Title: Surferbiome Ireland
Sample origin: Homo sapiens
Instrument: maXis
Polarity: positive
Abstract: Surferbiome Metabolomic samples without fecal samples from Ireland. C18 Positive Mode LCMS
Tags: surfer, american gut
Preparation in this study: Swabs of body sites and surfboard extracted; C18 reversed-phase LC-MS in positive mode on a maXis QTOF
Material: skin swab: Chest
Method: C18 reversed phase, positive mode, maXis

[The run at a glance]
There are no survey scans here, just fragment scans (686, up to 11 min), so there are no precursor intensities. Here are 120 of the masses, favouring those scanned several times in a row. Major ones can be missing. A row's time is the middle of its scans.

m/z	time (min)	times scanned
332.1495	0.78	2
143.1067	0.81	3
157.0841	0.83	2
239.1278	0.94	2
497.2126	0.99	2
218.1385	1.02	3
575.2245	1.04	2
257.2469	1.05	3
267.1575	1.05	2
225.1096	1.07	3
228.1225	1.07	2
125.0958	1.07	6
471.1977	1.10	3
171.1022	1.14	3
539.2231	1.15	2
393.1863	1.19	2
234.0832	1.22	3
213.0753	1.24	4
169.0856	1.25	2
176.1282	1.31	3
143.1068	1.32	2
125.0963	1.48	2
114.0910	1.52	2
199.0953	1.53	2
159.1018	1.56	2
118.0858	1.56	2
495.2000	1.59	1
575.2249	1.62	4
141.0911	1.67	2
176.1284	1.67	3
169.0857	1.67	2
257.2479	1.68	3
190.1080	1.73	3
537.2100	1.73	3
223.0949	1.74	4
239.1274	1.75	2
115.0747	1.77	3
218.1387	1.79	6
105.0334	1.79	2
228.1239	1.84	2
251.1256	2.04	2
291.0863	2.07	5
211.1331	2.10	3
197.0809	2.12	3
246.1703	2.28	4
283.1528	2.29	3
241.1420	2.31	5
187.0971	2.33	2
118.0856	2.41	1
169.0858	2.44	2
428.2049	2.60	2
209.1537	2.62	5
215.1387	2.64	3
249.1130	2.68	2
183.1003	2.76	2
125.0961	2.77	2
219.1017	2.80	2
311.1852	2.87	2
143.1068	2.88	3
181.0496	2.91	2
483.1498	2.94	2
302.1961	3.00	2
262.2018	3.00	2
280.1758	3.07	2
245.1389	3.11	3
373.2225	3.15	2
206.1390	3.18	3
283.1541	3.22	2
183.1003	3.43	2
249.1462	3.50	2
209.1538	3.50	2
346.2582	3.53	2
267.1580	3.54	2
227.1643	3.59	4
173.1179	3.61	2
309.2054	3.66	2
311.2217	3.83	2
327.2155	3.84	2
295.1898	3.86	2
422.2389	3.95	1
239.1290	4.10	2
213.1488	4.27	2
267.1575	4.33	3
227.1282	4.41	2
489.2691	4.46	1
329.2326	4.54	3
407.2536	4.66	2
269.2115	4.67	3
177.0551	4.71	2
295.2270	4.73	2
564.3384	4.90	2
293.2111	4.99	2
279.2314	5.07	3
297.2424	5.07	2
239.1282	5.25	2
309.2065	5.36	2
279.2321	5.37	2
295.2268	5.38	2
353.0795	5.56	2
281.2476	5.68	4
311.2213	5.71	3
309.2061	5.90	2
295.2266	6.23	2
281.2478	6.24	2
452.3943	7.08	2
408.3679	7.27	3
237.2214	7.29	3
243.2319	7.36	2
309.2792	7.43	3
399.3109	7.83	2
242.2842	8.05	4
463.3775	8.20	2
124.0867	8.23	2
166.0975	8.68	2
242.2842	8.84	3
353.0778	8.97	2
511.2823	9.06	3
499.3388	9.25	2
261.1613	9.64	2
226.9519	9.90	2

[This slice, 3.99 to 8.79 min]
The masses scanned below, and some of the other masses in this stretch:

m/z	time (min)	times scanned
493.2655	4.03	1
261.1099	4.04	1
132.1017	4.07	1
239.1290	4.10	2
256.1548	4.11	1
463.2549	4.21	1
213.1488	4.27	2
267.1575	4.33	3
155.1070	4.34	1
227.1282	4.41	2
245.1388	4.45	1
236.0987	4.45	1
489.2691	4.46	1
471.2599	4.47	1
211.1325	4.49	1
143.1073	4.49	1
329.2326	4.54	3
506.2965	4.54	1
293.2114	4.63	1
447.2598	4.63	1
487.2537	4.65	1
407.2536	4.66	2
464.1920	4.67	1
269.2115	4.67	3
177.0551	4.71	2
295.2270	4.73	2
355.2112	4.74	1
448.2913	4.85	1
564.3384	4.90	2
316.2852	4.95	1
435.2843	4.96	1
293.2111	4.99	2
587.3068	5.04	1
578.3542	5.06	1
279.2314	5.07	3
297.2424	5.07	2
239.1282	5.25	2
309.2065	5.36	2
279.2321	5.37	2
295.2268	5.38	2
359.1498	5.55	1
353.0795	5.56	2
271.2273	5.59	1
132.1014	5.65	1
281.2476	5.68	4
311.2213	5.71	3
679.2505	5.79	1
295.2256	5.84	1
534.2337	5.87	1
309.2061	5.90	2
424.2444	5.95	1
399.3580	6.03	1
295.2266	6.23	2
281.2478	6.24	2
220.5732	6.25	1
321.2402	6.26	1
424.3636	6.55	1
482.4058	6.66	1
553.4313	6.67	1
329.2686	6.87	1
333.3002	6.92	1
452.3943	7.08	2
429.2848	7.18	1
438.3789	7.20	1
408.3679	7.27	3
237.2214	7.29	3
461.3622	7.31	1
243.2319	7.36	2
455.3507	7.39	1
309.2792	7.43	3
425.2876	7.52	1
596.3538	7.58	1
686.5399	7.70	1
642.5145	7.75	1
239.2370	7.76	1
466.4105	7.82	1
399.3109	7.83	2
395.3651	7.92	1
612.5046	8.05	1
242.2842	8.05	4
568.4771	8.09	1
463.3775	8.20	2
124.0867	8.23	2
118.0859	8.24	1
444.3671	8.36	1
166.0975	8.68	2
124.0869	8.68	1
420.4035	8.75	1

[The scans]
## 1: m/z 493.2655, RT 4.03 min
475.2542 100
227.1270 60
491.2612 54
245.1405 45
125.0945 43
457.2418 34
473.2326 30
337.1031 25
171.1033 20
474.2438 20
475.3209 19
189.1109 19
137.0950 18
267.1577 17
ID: Losses from the precursor: H2O to 475.2542, 2 H2O to 457.2418.

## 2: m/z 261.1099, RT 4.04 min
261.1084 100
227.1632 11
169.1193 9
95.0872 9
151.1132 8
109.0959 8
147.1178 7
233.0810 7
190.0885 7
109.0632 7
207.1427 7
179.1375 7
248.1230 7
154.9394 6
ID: Tentative composition C13H18NaO4+. This ion alone may not settle the call.

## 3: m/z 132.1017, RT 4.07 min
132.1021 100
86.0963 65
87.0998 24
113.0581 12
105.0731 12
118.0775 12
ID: Losses from the precursor: CH2O2 to 86.0963. C6H14NO2+; most likely C6H13NO2 as [M+H]+. No structure assigned. Class: Carboxylic acids and derivatives.
Possible structures for C6H13NO2 [M+H]+ (probability): Leucine, CC(C)CC(N)C(=O)O: 26%; Isoleucine, CCC(C)C(N)C(=O)O: 3%; none of these: 71%

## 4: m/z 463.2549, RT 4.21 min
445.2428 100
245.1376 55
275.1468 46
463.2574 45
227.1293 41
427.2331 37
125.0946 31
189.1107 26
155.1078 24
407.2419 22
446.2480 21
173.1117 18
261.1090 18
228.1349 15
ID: Losses from the precursor: H2O to 445.2428, 2 H2O to 427.2331.

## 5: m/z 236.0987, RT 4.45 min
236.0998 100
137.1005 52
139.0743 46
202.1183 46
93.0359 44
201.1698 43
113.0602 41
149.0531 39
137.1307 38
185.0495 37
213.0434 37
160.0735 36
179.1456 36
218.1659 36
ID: Unassigned.

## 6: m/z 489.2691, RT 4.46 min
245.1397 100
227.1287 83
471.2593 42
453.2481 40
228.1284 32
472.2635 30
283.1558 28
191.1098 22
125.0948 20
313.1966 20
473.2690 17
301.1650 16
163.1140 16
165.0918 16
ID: Losses from the precursor: H2O to 471.2593, 2 H2O to 453.2481. Assigned product ions: 471.2593 C24H39O9+, 453.2481 C24H37O8+, 245.1397 C12H21O5+, 227.1287 C12H19O4+. Tentative composition C24H41O10+.

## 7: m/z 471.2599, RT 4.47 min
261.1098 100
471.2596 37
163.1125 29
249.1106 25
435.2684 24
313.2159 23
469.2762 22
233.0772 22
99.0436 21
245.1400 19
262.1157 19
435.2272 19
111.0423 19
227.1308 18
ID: Tentative composition C24H39O9+. This ion alone may not settle the call. Some main peaks are unassigned, so the spectrum may be mixed.

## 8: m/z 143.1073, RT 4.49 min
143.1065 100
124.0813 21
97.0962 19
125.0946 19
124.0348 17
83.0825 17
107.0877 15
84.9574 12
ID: C8H15O2+; most likely C8H14O2 as [M+H]+. No structure assigned.

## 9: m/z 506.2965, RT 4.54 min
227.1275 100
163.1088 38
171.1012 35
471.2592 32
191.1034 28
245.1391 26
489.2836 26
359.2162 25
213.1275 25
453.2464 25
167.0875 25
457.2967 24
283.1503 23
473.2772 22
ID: Losses from the precursor: H2O + NH3 to 471.2592. Tentative composition C24H44NO10+. This ion alone may not settle the call.

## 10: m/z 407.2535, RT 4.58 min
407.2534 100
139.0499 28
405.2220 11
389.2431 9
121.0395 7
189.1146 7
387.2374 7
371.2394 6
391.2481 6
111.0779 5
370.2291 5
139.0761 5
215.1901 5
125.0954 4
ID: Losses from the precursor: H2O to 389.2431. Small ions: 139.0499 C6H7N2O2+.

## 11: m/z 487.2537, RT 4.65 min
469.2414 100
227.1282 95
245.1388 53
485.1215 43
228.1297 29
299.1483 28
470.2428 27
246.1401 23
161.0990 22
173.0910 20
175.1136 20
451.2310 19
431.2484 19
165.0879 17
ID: Losses from the precursor: H2O to 469.2414, 2 H2O to 451.2310.

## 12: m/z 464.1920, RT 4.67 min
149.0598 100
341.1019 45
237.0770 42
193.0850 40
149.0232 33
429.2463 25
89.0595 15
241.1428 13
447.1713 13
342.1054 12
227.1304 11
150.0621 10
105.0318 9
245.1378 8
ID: C23H30NO9+; most likely C23H26O9 as [M+NH4]+. No structure assigned. Class: Benzene and substituted derivatives. This scan alone may not settle the call.
Possible structures for C23H26O9 [M+NH4]+ (probability): O=C(OCCOCCOC(=O)c1ccccc1C(=O)OCCOCCO)c1ccccc1 (in silico): 20%; none of these: 80%

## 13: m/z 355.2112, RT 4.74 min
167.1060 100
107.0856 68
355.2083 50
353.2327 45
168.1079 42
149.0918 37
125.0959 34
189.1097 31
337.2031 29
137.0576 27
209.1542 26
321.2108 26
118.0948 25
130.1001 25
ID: Small ions: 149.0918 C5H13N2O3+, 107.0856 C8H11+.

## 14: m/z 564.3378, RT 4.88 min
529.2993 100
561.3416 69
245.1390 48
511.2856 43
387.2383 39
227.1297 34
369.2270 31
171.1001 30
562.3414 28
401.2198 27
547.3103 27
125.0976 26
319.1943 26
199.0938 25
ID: Losses from the precursor: NH3 to 547.3103, H2O + NH3 to 529.2993.

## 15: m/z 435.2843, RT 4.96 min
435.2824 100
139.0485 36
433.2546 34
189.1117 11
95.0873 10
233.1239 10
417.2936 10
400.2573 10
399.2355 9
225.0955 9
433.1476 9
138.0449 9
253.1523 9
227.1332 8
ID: No annotation.

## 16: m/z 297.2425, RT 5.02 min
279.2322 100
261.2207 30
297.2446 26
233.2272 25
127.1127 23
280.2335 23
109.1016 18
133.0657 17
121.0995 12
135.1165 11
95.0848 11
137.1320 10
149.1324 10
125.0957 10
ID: Composition C18H33O3+; not identified further.

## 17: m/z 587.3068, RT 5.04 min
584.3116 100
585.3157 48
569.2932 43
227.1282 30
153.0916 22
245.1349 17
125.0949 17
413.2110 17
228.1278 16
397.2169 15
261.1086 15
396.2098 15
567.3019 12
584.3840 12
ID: Losses from the precursor: H2O to 569.2932, HF to 567.3019.

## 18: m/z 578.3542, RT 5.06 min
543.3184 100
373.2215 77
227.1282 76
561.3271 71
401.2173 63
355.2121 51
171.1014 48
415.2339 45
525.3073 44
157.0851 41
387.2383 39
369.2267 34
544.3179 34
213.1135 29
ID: Losses from the precursor: NH3 to 561.3271, H2O + NH3 to 543.3184. Tentative composition C28H52NO11+.

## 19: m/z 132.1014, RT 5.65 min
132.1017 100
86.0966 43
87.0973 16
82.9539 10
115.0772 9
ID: Losses from the precursor: CH2O2 to 86.0966. C6H14NO2+; most likely C6H13NO2 as [M+H]+. No structure assigned. Class: Carboxylic acids and derivatives.
Possible structures for C6H13NO2 [M+H]+ (probability): Leucine, CC(C)CC(N)C(=O)O: 26%; none of these: 74%

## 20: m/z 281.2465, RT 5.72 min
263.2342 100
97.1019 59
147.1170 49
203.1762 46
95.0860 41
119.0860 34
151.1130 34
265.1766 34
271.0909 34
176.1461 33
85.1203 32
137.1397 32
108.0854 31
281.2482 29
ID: Losses from the precursor: H2O to 263.2342. Composition C18H33O2+; not identified further. This scan alone may not settle the call. Some main peaks are unassigned, so the spectrum may be mixed.

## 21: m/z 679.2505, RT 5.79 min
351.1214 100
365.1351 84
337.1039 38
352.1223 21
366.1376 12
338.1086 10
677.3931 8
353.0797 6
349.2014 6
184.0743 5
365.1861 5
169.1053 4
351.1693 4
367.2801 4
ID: Peaks explained: 365.1861 C25H26NaO+, 365.1351 C20H22NaO5+, 349.2014 C20H29O5+, 337.1039 C18H18NaO5+. Tentative composition C38H40NaO10+.

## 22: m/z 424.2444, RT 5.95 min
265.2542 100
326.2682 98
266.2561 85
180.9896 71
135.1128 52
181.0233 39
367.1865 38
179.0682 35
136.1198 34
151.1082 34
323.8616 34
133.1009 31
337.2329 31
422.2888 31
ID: Losses from the precursor: H3PO4 to 326.2682. Tentative composition C19H39NO7P+. This scan alone may not settle the call.

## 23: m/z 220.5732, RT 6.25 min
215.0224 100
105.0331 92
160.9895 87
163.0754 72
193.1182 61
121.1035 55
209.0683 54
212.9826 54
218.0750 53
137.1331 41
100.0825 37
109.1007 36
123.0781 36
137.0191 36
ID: Unassigned.

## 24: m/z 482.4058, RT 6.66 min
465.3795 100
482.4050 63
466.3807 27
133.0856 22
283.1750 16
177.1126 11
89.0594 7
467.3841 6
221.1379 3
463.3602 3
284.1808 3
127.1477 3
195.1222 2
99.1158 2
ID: Losses from the precursor: NH3 to 465.3795. C25H56NO7+; most likely C25H52O7 as [M+NH4]+. No structure assigned. Class: Organooxygen compounds.
Possible structures for C25H52O7 [M+NH4]+ (probability): CCCCCCCCCCCCCOCCOCCOCCOCCOCCOCCO: 33%; CC(C)CCCCCCCCCCOCCOCCOCCOCCOCCOCCO: 15%; none of these: 52%

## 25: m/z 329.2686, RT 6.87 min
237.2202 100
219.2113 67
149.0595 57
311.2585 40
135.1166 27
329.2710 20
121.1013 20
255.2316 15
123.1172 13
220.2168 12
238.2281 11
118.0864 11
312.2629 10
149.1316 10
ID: Losses from the precursor: H2O to 311.2585. Fragments: 237.2202 C16H29O+, 219.2113 C16H27+. Likely the lipid MG 16:1 (C19H36O4, [M+H]+).

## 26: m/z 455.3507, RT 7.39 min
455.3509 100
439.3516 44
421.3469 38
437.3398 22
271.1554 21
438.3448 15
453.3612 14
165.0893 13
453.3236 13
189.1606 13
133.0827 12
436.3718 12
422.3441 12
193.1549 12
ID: Losses from the precursor: H2O to 437.3398. Composition C30H47O3+; not identified further. This scan alone may not settle the call. Some main peaks are unassigned, so the spectrum may be mixed.

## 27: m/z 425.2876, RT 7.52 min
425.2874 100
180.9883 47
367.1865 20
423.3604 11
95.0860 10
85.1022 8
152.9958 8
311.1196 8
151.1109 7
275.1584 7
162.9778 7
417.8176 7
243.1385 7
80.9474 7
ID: Small ions: 95.0860 C7H11+, 85.1022 C6H13+.

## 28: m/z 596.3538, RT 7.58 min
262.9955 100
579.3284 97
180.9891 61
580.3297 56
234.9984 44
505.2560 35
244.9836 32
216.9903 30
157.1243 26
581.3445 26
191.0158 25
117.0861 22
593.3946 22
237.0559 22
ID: Losses from the precursor: NH3 to 579.3284.

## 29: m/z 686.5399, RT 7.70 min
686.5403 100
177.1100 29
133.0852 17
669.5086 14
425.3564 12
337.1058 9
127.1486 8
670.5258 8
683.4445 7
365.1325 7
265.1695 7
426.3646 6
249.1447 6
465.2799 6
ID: Small ions: 127.1486 C9H19+.

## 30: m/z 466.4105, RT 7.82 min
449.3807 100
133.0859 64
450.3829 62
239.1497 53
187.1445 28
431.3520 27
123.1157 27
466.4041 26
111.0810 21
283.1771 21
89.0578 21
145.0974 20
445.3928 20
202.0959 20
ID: Composition C25H56NO6+; not identified further. This scan alone may not settle the call. Some main peaks are unassigned, so the spectrum may be mixed.

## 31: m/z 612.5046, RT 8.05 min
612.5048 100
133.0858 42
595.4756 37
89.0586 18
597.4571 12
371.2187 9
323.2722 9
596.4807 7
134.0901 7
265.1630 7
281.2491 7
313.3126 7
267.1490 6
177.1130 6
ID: Losses from the precursor: NH3 to 595.4756. Peaks explained: 595.4756 C32H67O9+, 323.2722 C24H35+. [M+NH4]+ of C32H66O9; a weak lead is CCCCCCCCCCCCCCCCOCCOCCOCCOCCOCCOCCOCCOCCO or something close to it.

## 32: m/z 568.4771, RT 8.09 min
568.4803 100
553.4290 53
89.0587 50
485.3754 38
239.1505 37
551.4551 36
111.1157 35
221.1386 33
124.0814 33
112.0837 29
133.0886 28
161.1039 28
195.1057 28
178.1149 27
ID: Tentative composition C30H66NO8+. This scan alone may not settle the call.

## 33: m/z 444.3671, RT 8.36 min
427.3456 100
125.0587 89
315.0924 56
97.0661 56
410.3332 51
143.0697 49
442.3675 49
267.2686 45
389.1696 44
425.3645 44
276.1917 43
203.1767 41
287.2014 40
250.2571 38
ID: Tentative composition C25H50NO5+. This scan alone may not settle the call.

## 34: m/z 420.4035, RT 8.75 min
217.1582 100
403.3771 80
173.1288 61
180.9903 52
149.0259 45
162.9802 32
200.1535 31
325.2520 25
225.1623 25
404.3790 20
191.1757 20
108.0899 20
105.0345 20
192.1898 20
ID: Losses from the precursor: NH3 to 403.3771. Tentative composition C24H54NO4+. This scan alone may not settle the call. Some main peaks are unassigned, so the spectrum may be mixed.

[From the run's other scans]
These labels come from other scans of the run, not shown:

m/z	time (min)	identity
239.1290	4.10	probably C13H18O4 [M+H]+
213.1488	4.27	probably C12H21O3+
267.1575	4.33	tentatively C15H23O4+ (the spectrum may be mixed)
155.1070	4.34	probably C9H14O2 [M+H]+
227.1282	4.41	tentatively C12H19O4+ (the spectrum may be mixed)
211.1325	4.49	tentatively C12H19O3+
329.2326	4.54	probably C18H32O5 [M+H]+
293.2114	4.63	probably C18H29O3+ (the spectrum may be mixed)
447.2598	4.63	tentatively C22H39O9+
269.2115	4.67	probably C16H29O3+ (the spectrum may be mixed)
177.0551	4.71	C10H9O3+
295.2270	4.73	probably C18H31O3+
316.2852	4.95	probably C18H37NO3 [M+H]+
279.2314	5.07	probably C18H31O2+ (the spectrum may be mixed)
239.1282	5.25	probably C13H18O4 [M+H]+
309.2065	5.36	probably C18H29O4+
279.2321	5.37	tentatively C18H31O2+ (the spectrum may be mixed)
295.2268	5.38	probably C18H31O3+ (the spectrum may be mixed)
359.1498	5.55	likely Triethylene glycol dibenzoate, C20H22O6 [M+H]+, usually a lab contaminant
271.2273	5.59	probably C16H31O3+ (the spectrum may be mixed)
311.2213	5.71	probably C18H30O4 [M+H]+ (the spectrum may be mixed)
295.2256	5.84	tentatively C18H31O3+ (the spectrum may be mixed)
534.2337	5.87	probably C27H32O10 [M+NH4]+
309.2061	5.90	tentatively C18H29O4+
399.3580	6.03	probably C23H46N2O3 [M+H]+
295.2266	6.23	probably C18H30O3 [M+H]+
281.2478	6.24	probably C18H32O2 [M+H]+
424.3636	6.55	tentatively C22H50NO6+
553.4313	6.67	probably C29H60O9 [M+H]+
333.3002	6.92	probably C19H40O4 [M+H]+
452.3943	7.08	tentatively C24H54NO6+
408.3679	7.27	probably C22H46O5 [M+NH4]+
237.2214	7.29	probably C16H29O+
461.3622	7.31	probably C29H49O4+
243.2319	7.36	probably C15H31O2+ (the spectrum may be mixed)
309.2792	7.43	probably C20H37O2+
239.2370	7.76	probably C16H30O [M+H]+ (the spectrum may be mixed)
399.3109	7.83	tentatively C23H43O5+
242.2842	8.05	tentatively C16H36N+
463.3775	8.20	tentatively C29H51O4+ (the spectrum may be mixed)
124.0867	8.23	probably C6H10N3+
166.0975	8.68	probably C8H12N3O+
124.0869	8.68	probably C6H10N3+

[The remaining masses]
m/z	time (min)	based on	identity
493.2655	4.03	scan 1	unknown
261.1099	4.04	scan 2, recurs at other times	tentatively C13H18NaO4+ (perhaps background, or a peak's tail)
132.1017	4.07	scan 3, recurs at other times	probably C6H13NO2 [M+H]+ (perhaps background, or a peak's tail)
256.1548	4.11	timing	probably [M+NH4]+ of the molecule that gives 239.1290 (C13H18O4)
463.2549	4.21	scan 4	unknown
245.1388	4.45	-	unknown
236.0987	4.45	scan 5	unknown
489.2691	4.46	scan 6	tentatively C24H41O10+
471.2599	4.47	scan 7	tentatively C24H39O9+ (the spectrum may be mixed)
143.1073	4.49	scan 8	probably C8H14O2 [M+H]+
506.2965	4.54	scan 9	tentatively C24H44NO10+
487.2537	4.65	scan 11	unknown
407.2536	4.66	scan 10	unknown
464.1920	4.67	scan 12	probably C23H26O9 [M+NH4]+
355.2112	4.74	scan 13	unknown
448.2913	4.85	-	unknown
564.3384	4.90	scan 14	unknown
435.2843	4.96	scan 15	unknown
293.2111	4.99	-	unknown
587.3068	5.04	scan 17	unknown
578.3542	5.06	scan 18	tentatively C28H52NO11+
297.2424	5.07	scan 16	C18H33O3+
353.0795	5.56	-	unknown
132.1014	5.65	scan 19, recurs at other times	probably C6H13NO2 [M+H]+ (perhaps background, or a peak's tail)
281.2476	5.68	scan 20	probably C18H33O2+ (the spectrum may be mixed)
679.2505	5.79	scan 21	tentatively C38H40NaO10+
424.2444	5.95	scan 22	tentatively C19H39NO7P+
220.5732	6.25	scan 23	unknown
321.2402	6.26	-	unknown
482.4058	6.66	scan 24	probably C25H52O7 [M+NH4]+
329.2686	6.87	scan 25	likely MG 16:1, C19H36O4 [M+H]+
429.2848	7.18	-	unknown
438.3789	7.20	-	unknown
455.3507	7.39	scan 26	probably C30H47O3+ (the spectrum may be mixed)
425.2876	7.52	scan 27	unknown
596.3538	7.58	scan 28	unknown
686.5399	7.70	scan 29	unknown
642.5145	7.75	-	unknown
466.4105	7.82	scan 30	probably C25H56NO6+ (the spectrum may be mixed)
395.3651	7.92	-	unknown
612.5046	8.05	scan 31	tentatively CCCCCCCCCCCCCCCCOCCOCCOCCOCCOCCOCCOCCOCCO or an isomer, C32H66O9 [M+NH4]+, usually a lab contaminant
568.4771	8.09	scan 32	tentatively C30H66NO8+
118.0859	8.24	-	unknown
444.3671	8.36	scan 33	tentatively C25H50NO5+
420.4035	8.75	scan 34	tentatively C24H54NO4+ (the spectrum may be mixed)

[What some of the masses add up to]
- At 4.10 min, 2 masses probably come from one molecule, C13H18O4: 239.1290 [M+H]+ and 256.1548 [M+NH4]+.